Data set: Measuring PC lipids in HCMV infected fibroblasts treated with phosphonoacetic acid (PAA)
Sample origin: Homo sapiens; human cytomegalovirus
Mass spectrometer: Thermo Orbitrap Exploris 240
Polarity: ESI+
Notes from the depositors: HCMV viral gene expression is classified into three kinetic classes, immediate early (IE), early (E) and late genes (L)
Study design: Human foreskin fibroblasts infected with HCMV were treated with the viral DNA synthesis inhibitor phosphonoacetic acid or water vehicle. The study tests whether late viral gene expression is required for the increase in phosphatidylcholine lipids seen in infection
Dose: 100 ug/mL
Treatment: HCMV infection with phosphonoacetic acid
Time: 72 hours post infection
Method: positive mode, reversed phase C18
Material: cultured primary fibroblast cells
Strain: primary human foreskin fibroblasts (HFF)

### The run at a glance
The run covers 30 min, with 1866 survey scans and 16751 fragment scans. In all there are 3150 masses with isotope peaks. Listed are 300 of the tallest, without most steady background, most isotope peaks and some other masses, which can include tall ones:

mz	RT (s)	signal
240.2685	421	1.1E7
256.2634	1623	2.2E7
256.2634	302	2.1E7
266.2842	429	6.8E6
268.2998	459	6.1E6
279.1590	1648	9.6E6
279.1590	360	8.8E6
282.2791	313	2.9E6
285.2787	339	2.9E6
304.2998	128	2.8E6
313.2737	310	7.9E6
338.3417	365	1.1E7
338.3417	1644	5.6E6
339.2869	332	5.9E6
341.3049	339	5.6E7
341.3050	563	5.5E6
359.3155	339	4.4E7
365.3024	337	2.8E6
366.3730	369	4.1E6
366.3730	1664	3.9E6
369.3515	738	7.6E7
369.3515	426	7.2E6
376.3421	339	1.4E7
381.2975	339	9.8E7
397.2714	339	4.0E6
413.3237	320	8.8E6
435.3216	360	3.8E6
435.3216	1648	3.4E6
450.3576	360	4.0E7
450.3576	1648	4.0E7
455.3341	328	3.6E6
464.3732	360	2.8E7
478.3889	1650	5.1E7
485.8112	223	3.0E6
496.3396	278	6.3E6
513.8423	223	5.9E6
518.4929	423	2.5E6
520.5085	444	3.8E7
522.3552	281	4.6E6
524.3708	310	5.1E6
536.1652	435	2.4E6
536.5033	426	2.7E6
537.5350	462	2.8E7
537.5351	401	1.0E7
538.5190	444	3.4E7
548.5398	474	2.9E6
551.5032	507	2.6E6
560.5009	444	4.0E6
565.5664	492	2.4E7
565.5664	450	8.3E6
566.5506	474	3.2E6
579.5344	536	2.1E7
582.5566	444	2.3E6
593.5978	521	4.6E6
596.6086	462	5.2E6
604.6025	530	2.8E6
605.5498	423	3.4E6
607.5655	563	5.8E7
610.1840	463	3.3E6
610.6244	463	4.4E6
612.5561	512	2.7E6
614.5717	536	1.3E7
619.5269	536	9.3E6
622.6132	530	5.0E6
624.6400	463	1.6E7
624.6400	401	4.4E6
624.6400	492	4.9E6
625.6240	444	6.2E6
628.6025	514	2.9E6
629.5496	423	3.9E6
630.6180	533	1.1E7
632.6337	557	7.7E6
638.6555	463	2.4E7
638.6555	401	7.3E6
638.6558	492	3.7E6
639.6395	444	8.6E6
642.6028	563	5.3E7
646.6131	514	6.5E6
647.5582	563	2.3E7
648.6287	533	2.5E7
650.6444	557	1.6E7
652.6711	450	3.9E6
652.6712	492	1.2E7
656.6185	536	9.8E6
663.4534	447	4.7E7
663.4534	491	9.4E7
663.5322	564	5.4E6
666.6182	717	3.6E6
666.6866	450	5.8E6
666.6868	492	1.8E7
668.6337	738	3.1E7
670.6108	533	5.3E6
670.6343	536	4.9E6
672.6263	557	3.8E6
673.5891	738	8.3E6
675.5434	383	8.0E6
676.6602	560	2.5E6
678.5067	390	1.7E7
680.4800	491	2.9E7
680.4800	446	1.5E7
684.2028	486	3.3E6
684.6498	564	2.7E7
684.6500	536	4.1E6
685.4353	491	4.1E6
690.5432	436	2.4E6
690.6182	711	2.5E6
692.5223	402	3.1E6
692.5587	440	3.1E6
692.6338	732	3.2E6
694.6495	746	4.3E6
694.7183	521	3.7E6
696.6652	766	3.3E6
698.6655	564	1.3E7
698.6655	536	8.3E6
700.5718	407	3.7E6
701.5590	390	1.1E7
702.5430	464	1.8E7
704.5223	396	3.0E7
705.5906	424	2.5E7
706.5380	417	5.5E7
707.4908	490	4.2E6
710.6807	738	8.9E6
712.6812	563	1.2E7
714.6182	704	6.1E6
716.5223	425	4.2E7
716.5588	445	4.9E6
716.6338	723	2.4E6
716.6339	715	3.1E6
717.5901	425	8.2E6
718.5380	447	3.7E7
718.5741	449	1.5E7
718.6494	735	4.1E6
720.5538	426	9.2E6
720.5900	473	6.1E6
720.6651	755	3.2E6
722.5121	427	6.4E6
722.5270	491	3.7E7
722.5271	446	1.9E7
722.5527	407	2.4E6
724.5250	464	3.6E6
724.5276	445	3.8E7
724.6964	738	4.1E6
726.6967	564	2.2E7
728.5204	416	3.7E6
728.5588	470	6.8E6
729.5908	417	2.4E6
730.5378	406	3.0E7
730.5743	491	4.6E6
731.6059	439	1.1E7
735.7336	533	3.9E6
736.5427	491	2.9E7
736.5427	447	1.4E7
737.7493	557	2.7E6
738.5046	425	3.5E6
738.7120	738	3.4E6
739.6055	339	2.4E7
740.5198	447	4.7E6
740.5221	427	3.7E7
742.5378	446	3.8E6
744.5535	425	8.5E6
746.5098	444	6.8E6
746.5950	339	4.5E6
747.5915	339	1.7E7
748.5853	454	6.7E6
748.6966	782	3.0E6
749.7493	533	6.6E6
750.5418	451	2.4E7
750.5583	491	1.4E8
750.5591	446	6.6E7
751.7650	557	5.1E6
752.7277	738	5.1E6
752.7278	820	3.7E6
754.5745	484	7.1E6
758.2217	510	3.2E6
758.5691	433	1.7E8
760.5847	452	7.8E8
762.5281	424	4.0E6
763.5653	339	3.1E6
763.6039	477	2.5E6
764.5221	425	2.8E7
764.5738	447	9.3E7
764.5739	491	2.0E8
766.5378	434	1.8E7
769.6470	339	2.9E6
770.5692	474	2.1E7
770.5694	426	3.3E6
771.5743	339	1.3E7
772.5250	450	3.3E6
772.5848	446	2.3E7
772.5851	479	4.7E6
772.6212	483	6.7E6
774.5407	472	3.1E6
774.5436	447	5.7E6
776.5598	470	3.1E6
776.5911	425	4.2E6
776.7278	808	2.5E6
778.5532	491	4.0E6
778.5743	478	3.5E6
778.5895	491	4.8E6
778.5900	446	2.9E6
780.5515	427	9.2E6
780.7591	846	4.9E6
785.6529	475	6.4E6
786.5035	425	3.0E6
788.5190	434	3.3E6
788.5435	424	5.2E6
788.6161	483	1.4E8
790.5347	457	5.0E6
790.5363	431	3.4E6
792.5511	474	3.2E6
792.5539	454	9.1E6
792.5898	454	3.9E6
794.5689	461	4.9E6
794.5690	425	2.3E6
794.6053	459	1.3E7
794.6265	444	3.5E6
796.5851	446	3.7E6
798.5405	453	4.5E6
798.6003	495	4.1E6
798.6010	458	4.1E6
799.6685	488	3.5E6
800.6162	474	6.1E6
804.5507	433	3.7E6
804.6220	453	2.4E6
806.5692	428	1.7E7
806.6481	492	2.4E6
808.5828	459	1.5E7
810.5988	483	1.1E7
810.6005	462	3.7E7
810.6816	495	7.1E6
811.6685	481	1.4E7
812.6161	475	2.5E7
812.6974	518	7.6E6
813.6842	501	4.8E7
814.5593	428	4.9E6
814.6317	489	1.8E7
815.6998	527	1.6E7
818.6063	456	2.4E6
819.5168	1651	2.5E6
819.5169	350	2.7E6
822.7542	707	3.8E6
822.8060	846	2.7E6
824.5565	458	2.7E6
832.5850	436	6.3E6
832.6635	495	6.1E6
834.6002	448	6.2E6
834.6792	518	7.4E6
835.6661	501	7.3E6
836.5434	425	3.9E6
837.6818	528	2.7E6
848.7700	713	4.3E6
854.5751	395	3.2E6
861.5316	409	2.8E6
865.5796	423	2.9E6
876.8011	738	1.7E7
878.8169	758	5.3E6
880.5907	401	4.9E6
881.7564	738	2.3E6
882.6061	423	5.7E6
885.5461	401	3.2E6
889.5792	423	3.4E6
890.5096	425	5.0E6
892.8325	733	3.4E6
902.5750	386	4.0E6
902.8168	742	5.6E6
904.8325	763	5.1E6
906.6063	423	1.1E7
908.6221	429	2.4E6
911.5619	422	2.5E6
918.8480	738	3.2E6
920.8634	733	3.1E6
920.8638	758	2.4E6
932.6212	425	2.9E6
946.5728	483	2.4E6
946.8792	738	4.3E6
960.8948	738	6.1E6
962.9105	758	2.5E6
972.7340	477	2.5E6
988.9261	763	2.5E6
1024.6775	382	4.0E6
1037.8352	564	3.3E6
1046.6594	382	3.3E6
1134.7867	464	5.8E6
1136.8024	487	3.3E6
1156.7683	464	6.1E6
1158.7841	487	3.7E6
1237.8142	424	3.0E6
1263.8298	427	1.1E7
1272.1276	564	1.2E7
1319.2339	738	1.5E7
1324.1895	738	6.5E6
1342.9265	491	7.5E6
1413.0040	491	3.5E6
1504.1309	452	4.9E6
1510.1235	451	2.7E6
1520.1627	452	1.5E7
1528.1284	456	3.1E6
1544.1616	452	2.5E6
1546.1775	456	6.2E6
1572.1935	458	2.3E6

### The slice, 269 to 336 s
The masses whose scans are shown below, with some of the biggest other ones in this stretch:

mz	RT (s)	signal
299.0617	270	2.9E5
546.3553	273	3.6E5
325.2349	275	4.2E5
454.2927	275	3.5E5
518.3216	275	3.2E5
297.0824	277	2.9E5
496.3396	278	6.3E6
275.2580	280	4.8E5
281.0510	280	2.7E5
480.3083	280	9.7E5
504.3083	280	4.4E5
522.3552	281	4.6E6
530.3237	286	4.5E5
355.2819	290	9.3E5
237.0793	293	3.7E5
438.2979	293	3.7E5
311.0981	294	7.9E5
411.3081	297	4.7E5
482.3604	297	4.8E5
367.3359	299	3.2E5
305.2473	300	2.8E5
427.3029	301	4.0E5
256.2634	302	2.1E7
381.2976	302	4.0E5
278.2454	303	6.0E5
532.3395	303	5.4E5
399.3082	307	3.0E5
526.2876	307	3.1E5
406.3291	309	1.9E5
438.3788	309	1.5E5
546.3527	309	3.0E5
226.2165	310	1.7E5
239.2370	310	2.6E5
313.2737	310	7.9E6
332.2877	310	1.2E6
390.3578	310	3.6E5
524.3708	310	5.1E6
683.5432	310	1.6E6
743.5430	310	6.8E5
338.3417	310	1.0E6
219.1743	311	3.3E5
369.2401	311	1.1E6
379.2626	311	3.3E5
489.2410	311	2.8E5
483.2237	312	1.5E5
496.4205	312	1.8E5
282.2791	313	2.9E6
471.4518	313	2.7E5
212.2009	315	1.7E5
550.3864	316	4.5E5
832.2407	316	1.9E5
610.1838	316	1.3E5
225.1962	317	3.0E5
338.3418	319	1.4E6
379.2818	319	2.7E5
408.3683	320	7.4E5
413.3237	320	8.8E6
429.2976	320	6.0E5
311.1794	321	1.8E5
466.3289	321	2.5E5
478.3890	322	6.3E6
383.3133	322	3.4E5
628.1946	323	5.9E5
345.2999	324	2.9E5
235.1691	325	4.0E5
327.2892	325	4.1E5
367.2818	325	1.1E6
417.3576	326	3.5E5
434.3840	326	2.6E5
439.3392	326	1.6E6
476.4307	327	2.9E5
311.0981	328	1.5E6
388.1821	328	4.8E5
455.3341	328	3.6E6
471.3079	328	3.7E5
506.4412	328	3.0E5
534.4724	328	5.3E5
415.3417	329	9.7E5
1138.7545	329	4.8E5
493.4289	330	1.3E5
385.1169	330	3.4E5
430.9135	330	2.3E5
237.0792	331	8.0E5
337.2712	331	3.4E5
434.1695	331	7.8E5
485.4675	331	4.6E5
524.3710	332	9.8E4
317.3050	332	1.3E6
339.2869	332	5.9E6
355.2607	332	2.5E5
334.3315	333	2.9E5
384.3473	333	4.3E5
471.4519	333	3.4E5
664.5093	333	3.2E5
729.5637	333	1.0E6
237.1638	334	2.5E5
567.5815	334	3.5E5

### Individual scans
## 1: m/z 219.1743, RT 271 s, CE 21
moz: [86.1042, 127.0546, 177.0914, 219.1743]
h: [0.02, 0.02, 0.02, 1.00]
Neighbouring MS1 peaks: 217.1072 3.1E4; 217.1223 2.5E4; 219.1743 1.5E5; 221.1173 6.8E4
Tentative composition C15H23O+.

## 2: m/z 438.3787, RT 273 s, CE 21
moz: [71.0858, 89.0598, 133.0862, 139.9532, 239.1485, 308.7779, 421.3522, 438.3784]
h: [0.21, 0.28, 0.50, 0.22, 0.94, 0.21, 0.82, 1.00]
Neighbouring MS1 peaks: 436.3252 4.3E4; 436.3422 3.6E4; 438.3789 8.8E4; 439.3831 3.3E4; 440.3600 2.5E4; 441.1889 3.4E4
Likely formula C23H48O6 ([M+NH4]+, ion C23H52NO6+). Class: Organooxygen compounds.
Possible structures for C23H48O6 [M+NH4]+ (probability):
- 2-[2-[2-[2-(2-tridecoxyethoxy)ethoxy]ethoxy]ethoxy]ethanol, CCCCCCCCCCCCCOCCOCCOCCOCCOCCO: 0.16
- CCCCCCCCCCCC(C)OCCOCCOCCOCCOCCO (in silico): 0.08
- CC(C)CC(C)CCCC(C)CCOCCOCCOCCOCCOCCO: 0.03
- something else: 0.73
Peak assignments:
- 71.0858 C5H11+
- 239.1485 C10H23O6+
- 421.3522 C23H49O6+
- 438.3784 precursor

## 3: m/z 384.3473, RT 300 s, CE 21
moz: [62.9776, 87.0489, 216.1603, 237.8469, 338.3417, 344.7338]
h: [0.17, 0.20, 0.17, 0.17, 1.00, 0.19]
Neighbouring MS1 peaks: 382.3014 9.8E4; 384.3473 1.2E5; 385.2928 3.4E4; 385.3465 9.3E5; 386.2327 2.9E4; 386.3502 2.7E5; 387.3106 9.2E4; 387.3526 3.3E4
Composition C23H46NO3+; not identified further.
Peak assignments:
- 216.1603 C11H22NO3+
- 338.3417 C22H44NO+

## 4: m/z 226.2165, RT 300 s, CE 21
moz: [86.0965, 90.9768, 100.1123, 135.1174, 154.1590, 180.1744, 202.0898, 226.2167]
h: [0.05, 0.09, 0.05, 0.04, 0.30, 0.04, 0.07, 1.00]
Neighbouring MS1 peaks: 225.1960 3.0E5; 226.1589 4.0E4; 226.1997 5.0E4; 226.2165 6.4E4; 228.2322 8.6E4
Composition C14H28NO+; not identified further.
Peak assignments:
- 86.0965 C5H12N+
- 100.1123 C6H14N+
- 154.1590 C10H20N+
- 180.1744 C12H22N+
- 226.2167 precursor

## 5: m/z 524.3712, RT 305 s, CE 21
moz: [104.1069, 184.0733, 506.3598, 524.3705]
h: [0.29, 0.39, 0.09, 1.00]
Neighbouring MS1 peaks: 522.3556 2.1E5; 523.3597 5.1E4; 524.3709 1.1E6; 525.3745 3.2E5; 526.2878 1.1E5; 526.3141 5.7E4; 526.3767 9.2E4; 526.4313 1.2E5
lysophosphatidylcholine; LPC 18:0; C26H54NO7P; [M+H]+. The spectrum gives chain length, not branching or attachment site.
Peak assignments:
- 104.1069 C5H14NO+
- 184.0733 C5H15NO4P+
- 506.3598 C26H53NO6P+
- 524.3705 precursor

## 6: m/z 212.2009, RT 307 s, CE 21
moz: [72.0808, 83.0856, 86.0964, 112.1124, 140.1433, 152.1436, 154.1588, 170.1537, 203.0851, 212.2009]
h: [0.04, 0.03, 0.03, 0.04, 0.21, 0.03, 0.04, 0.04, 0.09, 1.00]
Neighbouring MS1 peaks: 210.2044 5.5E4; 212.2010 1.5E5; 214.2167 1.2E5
Composition C13H26NO+; not identified further.
Peak assignments:
- 72.0808 C4H10N+
- 83.0856 C6H11+
- 86.0964 C5H12N+
- 112.1124 C7H14N+
- 140.1433 C9H18N+
- 152.1436 C10H18N+
- 154.1588 C10H20N+
- 170.1537 C10H20NO+
- 212.2009 precursor

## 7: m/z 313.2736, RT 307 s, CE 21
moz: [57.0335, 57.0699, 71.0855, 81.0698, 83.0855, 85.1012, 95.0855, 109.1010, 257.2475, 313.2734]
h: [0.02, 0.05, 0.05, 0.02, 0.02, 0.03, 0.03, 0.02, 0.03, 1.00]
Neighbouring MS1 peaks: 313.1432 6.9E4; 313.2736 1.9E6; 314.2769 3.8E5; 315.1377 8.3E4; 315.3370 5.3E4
Composition C19H37O3+; not identified further.
Peak assignments:
- 57.0335 C3H5O+
- 57.0699 C4H9+
- 71.0855 C5H11+
- 81.0698 C6H9+
- 83.0855 C6H11+
- 85.1012 C6H13+
- 95.0855 C7H11+
- 109.1010 C8H13+
- 257.2475 C16H33O2+
- 313.2734 precursor

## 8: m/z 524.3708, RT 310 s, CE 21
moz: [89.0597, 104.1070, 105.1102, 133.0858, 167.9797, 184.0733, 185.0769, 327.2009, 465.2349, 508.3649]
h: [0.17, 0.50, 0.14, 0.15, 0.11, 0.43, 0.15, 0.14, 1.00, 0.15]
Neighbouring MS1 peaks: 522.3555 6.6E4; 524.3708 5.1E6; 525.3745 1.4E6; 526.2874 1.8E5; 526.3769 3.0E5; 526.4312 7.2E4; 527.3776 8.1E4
LPC 18:0, C26H54NO7P, [M+H]+; lysophosphatidylcholine by its class-specific fragments.
Peak assignments:
- 104.1070 C5H14NO+
- 184.0733 C5H15NO4P+

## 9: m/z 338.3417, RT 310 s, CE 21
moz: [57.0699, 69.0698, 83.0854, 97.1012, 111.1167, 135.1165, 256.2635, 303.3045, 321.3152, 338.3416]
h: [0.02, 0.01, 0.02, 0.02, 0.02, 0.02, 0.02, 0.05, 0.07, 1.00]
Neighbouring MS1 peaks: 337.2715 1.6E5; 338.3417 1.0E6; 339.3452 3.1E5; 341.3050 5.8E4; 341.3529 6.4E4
Composition C22H44NO+; not identified further. Class: Fatty Acyls.
Peak assignments:
- 57.0699 C4H9+
- 69.0698 C5H9+
- 83.0854 C6H11+
- 97.1012 C7H13+
- 111.1167 C8H15+
- 135.1165 C10H15+
- 256.2635 C16H34NO+
- 303.3045 C22H39+
- 321.3152 C22H41O+
- 338.3416 precursor

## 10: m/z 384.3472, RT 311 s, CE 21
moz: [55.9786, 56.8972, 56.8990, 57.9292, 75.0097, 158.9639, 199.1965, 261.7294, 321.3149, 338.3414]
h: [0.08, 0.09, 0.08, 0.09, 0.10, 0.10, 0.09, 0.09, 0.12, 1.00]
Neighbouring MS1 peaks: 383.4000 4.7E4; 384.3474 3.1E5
Composition C23H46NO3+; not identified further.
Peak assignments:
- 321.3149 C22H41O+
- 338.3414 C22H44NO+

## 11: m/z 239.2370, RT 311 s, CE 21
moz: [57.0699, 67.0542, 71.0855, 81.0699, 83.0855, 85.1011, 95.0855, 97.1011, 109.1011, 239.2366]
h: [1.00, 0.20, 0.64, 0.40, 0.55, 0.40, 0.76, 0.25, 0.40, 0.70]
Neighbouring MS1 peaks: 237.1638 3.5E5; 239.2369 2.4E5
Composition C16H31O+; not identified further.
Peak assignments:
- 57.0699 C4H9+
- 67.0542 C5H7+
- 71.0855 C5H11+
- 81.0699 C6H9+
- 83.0855 C6H11+
- 85.1011 C6H13+
- 95.0855 C7H11+
- 97.1011 C7H13+
- 109.1011 C8H13+
- 239.2366 precursor

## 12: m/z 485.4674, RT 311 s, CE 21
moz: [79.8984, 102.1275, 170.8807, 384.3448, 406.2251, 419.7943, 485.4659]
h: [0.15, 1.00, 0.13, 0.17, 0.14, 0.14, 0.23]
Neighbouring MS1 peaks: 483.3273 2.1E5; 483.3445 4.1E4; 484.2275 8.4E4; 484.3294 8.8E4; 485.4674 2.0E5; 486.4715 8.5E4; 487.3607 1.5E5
Tentative composition C29H61N2O3+. This scan alone may not settle the call.
Peak assignments:
- 102.1275 C6H16N+
- 485.4659 precursor

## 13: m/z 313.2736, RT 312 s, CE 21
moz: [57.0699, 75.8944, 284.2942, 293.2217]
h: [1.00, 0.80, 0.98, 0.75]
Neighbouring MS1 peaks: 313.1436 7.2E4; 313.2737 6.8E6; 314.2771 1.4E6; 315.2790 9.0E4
Composition C19H37O3+; not identified further. Some main peaks are unassigned, so the spectrum may be mixed.

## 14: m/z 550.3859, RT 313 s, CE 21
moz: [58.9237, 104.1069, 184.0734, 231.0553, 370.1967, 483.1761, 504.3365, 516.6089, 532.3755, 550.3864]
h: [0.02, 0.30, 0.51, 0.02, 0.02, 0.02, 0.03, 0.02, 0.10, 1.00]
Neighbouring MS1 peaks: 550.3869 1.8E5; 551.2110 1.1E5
LPC 20:1, C28H56NO7P, [M+H]+; lysophosphatidylcholine by its class-specific fragments.
Peak assignments:
- 104.1069 C5H14NO+
- 184.0734 C5H15NO4P+
- 532.3755 C28H55NO6P+
- 550.3864 precursor

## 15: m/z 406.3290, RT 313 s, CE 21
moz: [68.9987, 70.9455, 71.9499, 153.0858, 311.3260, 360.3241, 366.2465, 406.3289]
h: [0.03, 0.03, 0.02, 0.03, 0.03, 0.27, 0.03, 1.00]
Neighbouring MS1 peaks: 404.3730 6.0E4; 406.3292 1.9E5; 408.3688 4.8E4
Tentative composition C23H45NNaO3+. This scan alone may not settle the call.
Peak assignments:
- 360.3241 C22H43NNaO+
- 406.3289 precursor

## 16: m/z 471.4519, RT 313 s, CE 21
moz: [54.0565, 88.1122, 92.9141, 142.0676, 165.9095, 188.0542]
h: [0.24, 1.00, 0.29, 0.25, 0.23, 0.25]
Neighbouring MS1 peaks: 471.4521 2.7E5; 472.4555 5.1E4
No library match. Candidate ion formulas, none certain: C28H59N2O3+, score 0.09.

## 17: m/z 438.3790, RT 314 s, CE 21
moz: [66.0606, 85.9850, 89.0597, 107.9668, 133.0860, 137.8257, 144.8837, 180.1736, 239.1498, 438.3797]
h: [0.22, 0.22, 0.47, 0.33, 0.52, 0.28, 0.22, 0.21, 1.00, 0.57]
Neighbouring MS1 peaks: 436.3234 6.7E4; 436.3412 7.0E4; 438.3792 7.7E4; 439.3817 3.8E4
Likely formula C23H48O6 ([M+NH4]+, ion C23H52NO6+). Class: Organooxygen compounds. This scan alone may not settle the call.
Possible structures for C23H48O6 [M+NH4]+ (probability):
- 2-[2-[2-[2-(2-tridecoxyethoxy)ethoxy]ethoxy]ethoxy]ethanol, CCCCCCCCCCCCCOCCOCCOCCOCCOCCO: 0.18
- something else: 0.82
Peak assignments:
- 239.1498 C10H23O6+
- 438.3797 precursor

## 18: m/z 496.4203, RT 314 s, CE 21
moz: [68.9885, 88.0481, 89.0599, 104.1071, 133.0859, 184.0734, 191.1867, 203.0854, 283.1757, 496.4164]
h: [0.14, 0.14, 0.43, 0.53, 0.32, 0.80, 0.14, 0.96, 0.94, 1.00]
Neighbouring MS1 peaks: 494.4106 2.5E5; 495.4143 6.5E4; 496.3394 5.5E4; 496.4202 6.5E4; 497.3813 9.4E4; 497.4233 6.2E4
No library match. No formula scored well.

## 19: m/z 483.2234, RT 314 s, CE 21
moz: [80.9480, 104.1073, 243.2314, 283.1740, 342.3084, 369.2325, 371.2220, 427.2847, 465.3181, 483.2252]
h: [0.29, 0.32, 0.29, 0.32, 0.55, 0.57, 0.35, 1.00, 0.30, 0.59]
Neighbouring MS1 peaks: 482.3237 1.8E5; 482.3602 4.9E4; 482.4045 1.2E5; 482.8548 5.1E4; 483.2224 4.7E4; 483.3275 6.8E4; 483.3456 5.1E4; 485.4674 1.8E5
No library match. No formula scored well. The spectrum may be mixed.

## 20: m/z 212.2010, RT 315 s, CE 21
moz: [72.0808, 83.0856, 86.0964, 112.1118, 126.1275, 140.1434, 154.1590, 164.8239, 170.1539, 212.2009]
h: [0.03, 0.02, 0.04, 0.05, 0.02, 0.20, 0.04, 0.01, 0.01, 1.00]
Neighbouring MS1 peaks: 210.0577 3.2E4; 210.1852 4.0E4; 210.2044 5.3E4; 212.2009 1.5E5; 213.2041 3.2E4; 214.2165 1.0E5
Composition C13H26NO+; not identified further.
Peak assignments:
- 72.0808 C4H10N+
- 83.0856 C6H11+
- 86.0964 C5H12N+
- 112.1118 C7H14N+
- 126.1275 C8H16N+
- 140.1434 C9H18N+
- 154.1590 C10H20N+
- 170.1539 C10H20NO+
- 212.2009 precursor

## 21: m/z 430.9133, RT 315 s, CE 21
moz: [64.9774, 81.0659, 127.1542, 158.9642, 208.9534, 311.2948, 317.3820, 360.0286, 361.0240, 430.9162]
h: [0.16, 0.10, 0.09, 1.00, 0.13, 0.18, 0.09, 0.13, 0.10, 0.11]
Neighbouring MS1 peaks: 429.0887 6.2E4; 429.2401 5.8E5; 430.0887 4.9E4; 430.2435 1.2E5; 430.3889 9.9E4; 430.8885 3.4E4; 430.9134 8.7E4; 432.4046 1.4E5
Likely salt cluster ion. The spectrum may be mixed.

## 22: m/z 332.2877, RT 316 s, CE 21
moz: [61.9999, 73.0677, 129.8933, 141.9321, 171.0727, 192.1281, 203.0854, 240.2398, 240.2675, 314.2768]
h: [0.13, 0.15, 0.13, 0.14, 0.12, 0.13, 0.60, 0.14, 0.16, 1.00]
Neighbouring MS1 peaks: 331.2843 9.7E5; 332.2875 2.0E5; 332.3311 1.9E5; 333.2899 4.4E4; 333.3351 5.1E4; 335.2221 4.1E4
Composition C19H39O4+; not identified further. What was isolated is the M+1 isotope of that ion.

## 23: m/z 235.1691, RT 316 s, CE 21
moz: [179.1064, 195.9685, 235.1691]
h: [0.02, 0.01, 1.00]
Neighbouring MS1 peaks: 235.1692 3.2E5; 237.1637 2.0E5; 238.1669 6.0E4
Likely formula C15H22O2 ([M+H]+, ion C15H23O2+). This scan alone may not settle the call.
Possible structures for C15H22O2 [M+H]+ (probability):
- 3,5-Ditert-butyl-4-hydroxybenzaldehyde, CC(C)(C)c1cc(C=O)cc(C(C)(C)C)c1O: 0.37
- something else: 0.63
Peak assignments:
- 179.1064 C11H15O2+
- 235.1691 precursor

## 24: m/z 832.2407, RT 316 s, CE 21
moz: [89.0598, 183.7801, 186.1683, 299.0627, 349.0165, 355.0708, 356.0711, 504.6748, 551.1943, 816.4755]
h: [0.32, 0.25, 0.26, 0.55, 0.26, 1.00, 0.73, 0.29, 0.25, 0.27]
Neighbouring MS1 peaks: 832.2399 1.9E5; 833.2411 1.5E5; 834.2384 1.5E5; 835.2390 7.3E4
Likely siloxane background ion. This scan alone may not settle the call.

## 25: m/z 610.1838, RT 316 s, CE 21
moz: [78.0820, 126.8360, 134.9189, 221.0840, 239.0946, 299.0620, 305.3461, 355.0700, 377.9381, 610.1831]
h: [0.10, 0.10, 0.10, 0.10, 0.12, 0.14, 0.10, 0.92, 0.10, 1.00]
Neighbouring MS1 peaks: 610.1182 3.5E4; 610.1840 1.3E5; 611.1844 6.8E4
Likely siloxane background ion. This scan alone may not settle the call.

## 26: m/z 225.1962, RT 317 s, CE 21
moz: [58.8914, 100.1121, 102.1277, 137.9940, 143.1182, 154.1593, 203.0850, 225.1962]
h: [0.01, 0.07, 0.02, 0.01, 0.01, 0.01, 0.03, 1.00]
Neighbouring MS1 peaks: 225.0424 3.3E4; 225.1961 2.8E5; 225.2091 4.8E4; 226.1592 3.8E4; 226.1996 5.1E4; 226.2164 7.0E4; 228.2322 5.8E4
Tentative composition C13H25N2O+.
Possible structures for C13H24N2O [M+H]+ (probability):
- Dicyclohexylurea, O=C(NC1CCCCC1)NC1CCCCC1: 0.20
- something else: 0.80
Peak assignments:
- 100.1121 C6H14N+
- 102.1277 C6H16N+
- 143.1182 C7H15N2O+
- 154.1593 C10H20N+
- 225.1962 precursor

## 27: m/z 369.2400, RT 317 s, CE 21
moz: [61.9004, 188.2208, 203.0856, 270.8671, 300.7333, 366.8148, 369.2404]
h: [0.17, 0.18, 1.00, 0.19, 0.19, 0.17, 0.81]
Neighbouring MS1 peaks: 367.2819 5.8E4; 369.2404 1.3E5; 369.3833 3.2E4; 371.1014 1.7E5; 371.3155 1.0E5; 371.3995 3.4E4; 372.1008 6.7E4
Composition C19H38KO4+; not identified further. This ion alone may not settle the call.

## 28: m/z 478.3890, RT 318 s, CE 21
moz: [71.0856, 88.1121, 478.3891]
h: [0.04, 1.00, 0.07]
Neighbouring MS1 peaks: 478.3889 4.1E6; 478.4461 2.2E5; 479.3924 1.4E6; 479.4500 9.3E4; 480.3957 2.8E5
Tentative composition C29H52NO4+.
Peak assignments:
- 71.0856 C5H11+
- 88.1121 C5H14N+
- 478.3891 precursor

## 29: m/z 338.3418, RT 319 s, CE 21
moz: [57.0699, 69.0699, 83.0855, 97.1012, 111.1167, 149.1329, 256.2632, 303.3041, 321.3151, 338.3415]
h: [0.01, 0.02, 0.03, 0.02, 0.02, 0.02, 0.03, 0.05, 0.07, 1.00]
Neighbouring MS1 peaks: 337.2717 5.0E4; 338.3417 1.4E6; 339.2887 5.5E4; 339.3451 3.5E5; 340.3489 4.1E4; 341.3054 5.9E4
Composition C22H44NO+; not identified further. Class: Fatty Acyls.
Peak assignments:
- 57.0699 C4H9+
- 69.0699 C5H9+
- 83.0855 C6H11+
- 97.1012 C7H13+
- 111.1167 C8H15+
- 149.1329 C11H17+
- 256.2632 C16H34NO+
- 303.3041 C22H39+
- 321.3151 C22H41O+
- 338.3415 precursor

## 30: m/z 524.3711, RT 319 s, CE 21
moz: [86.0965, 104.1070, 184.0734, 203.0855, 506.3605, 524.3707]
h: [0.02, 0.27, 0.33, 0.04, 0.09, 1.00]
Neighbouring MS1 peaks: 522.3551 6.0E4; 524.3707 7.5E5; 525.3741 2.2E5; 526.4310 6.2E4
Level 3: LPC 18:0 | C26H54NO7P | [M+H]+.
Peak assignments:
- 86.0965 C5H12N+
- 104.1070 C5H14NO+
- 184.0734 C5H15NO4P+
- 506.3605 C26H53NO6P+
- 524.3707 precursor

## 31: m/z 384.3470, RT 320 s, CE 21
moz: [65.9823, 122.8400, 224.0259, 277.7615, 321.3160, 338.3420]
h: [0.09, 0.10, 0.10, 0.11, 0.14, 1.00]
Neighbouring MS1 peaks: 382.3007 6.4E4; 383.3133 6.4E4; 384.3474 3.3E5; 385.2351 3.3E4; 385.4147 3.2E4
Composition C23H46NO3+; not identified further.
Peak assignments:
- 321.3160 C22H41O+
- 338.3420 C22H44NO+

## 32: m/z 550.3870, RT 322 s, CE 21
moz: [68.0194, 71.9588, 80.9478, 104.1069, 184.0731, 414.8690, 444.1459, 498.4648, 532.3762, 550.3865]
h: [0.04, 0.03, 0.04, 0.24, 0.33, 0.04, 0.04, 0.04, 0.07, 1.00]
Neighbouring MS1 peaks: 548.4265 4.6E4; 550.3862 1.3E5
lysophosphatidylcholine; LPC 20:1; C28H56NO7P; [M+H]+.
Peak assignments:
- 104.1069 C5H14NO+
- 184.0731 C5H15NO4P+
- 532.3762 C28H55NO6P+
- 550.3865 precursor

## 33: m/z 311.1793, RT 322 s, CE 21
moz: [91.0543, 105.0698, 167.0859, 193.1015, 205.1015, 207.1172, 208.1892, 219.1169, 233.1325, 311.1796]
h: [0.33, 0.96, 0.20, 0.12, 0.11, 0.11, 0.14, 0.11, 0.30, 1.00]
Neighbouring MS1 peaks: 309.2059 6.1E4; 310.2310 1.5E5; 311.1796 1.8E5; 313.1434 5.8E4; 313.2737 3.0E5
The ion is best explained as C24H23+.
Peak assignments:
- 91.0543 C7H7+
- 105.0698 C8H9+
- 167.0859 C13H11+
- 193.1015 C15H13+
- 205.1015 C16H13+
- 207.1172 C16H15+
- 219.1169 C17H15+
- 233.1325 C18H17+
- 311.1796 precursor

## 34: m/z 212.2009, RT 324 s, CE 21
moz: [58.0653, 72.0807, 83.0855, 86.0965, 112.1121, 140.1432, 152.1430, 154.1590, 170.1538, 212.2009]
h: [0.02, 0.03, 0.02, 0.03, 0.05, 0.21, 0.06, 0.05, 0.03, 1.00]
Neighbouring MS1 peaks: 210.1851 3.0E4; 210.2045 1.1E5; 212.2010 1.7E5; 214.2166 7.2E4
Composition C13H26NO+; not identified further.
Peak assignments:
- 58.0653 C3H8N+
- 72.0807 C4H10N+
- 83.0855 C6H11+
- 86.0965 C5H12N+
- 112.1121 C7H14N+
- 140.1432 C9H18N+
- 152.1430 C10H18N+
- 154.1590 C10H20N+
- 170.1538 C10H20NO+
- 212.2009 precursor

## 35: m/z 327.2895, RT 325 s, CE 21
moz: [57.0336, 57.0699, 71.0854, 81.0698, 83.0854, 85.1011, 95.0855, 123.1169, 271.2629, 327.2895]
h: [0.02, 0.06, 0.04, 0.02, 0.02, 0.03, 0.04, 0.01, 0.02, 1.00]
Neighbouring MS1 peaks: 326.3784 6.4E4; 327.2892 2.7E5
Composition C20H39O3+; not identified further.
Peak assignments:
- 57.0336 C3H5O+
- 57.0699 C4H9+
- 71.0854 C5H11+
- 81.0698 C6H9+
- 83.0854 C6H11+
- 85.1011 C6H13+
- 95.0855 C7H11+
- 123.1169 C9H15+
- 271.2629 C17H35O2+
- 327.2895 precursor

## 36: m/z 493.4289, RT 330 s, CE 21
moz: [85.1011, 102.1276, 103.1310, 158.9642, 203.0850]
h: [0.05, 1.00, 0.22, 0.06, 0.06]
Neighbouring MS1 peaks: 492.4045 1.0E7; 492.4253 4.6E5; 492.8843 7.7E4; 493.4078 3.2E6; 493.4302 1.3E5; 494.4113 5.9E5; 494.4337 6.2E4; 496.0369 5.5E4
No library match. No formula scored well. The spectrum may be mixed.

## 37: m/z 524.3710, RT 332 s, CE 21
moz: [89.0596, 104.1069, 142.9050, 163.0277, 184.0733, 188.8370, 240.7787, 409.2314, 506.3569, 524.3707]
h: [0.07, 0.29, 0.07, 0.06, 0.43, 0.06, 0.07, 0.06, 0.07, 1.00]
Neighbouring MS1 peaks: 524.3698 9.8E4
Lipid: LPC 18:0 (C26H54NO7P, [M+H]+).
Peak assignments:
- 104.1069 C5H14NO+
- 184.0733 C5H15NO4P+
- 524.3707 precursor

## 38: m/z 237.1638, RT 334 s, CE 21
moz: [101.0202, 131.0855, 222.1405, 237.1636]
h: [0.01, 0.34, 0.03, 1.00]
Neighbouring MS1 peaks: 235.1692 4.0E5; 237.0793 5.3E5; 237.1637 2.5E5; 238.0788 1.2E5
Composition C18H21+; not identified further.
Possible structures (probability):
- 1,1-bis(3,5-dimethylphenyl)ethanol, Cc1cc(C)cc(C(C)(O)c2cc(C)cc(C)c2)c1 as [M+H-H2O]+: 0.08
- 4-[1-(3,4-dimethylphenyl)ethenyl]-1,2-dimethylbenzene, C=C(c1ccc(C)c(C)c1)c1ccc(C)c(C)c1 as [M+H]+: 0.05
- 1-[1-(3,5-dimethylphenyl)ethenyl]-3,5-dimethylbenzene, C=C(c1cc(C)cc(C)c1)c1cc(C)cc(C)c1 as [M+H]+: 0.04
- 1,1-bis(2,5-dimethylphenyl)ethanol, Cc1ccc(C)c(C(C)(O)c2cc(C)ccc2C)c1 as [M+H-H2O]+: 0.03
- something else: 0.80
Peak assignments:
- 131.0855 C10H11+
- 222.1405 C17H18+•
- 237.1636 precursor

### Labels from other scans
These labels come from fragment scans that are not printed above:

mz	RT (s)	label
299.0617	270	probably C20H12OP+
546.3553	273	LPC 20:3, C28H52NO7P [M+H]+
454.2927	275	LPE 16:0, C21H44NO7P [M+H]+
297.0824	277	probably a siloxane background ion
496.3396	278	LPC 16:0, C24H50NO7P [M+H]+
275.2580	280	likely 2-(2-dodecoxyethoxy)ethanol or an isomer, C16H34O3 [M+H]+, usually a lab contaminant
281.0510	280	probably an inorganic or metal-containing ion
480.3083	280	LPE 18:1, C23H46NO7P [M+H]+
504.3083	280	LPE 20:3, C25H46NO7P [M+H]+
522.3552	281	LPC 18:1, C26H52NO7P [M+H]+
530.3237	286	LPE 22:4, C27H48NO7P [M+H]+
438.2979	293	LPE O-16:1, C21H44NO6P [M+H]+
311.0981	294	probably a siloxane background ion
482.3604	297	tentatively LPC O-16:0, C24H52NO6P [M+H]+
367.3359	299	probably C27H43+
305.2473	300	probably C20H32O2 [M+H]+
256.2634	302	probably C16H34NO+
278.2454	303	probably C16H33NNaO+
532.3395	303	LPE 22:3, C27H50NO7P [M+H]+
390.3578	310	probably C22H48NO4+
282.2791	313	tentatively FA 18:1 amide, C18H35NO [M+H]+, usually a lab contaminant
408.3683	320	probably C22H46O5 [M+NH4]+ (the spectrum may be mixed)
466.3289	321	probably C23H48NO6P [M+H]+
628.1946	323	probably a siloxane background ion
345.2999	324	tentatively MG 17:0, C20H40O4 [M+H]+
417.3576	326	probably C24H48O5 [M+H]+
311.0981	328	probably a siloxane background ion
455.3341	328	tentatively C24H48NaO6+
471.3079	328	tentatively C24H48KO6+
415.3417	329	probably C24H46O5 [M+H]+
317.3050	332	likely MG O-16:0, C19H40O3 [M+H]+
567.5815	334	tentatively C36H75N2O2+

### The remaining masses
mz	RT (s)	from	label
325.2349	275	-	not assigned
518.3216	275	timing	probably [M+Na]+ of the molecule that gives 496.3396 (LPC 16:0)
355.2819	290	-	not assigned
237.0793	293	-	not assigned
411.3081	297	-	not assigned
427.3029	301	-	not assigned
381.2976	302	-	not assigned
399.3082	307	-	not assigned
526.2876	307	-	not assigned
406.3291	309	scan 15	tentatively C23H45NNaO3+
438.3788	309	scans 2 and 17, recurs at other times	probably C23H48O6 [M+NH4]+ (perhaps background, or a peak's tail)
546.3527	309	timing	probably [M+Na]+ of the molecule that gives 524.3708 (LPC 18:0)
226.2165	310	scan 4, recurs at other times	C14H28NO+ (perhaps background, or a peak's tail)
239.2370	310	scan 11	C16H31O+
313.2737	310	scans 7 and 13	C19H37O3+
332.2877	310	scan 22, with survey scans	probably an isotope peak of 331.2843
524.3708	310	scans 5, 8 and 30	LPC 18:0, C26H54NO7P [M+H]+
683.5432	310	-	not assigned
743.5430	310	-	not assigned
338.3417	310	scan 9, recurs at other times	C22H44NO+ (perhaps background, or a peak's tail)
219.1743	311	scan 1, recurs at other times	tentatively C15H23O+ (perhaps background, or a peak's tail)
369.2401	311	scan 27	probably C19H38KO4+
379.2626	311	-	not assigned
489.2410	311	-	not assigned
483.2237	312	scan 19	not assigned
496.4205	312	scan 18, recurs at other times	not assigned (perhaps background, or a peak's tail)
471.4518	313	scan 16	not assigned
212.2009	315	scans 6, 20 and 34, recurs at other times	C13H26NO+ (perhaps background, or a peak's tail)
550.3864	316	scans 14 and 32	LPC 20:1, C28H56NO7P [M+H]+
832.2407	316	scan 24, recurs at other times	probably a siloxane background ion (perhaps background, or a peak's tail)
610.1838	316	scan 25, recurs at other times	probably a siloxane background ion (perhaps background, or a peak's tail)
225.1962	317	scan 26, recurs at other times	tentatively C13H25N2O+ (perhaps background, or a peak's tail)
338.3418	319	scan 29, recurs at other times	C22H44NO+ (perhaps background, or a peak's tail)
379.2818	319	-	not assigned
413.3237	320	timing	probably [M+Na]+ of the molecule that gives 408.3683 (C22H46O5)
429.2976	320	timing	probably [M+K]+ of the molecule that gives 408.3683 (C22H46O5)
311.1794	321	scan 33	C24H23+
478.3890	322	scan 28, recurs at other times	tentatively C29H52NO4+ (perhaps background, or a peak's tail)
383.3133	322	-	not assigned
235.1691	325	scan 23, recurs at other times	probably C15H22O2 [M+H]+ (perhaps background, or a peak's tail)
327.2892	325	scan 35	C20H39O3+
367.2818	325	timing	probably [M+Na]+ of the molecule that gives 345.2999 (tentatively MG 17:0)
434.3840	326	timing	probably [M+NH4]+ of the molecule that gives 417.3576 (C24H48O5)
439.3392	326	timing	probably [M+Na]+ of the molecule that gives 417.3576 (C24H48O5)
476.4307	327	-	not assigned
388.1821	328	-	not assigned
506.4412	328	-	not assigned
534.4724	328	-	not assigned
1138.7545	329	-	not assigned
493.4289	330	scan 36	not assigned
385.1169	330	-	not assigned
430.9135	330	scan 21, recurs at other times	probably a salt cluster ion (perhaps background, or a peak's tail)
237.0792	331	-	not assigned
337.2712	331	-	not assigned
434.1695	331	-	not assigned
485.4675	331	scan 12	tentatively C29H61N2O3+
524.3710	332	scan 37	LPC 18:0, C26H54NO7P [M+H]+
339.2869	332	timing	probably [M+Na]+ of the molecule that gives 317.3050 (likely MG O-16:0)
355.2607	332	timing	probably [M+K]+ of the molecule that gives 317.3050 (likely MG O-16:0)
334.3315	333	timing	probably [M+NH4]+ of the molecule that gives 317.3050 (likely MG O-16:0)
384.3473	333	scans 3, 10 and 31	C23H46NO3+
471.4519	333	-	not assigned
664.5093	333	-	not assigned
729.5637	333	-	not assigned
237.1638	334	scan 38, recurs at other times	C18H21+ (perhaps background, or a peak's tail)

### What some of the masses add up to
- At 278 s, 2 masses probably come from one molecule, LPC 16:0 (C24H50NO7P): 496.3396 [M+H]+ and 518.3216 [M+Na]+.
- At 310 s, 2 masses probably come from one molecule, LPC 18:0 (C26H54NO7P): 524.3708 [M+H]+ and 546.3527 [M+Na]+.
- At 320 s, 3 masses probably come from one molecule, C22H46O5: 408.3683 [M+NH4]+, 413.3237 [M+Na]+ and 429.2976 [M+K]+.
- At 324 s, 2 masses probably come from one molecule, tentatively MG 17:0 (C20H40O4): 345.2999 [M+H]+ and 367.2818 [M+Na]+.
- At 326 s, 3 masses probably come from one molecule, C24H48O5: 417.3576 [M+H]+, 439.3392 [M+Na]+ and 434.3840 [M+NH4]+.
- At 332 s, 4 masses probably come from one molecule, likely MG O-16:0 (C19H40O3): 317.3050 [M+H]+, 339.2869 [M+Na]+, 334.3315 [M+NH4]+ and 355.2607 [M+K]+.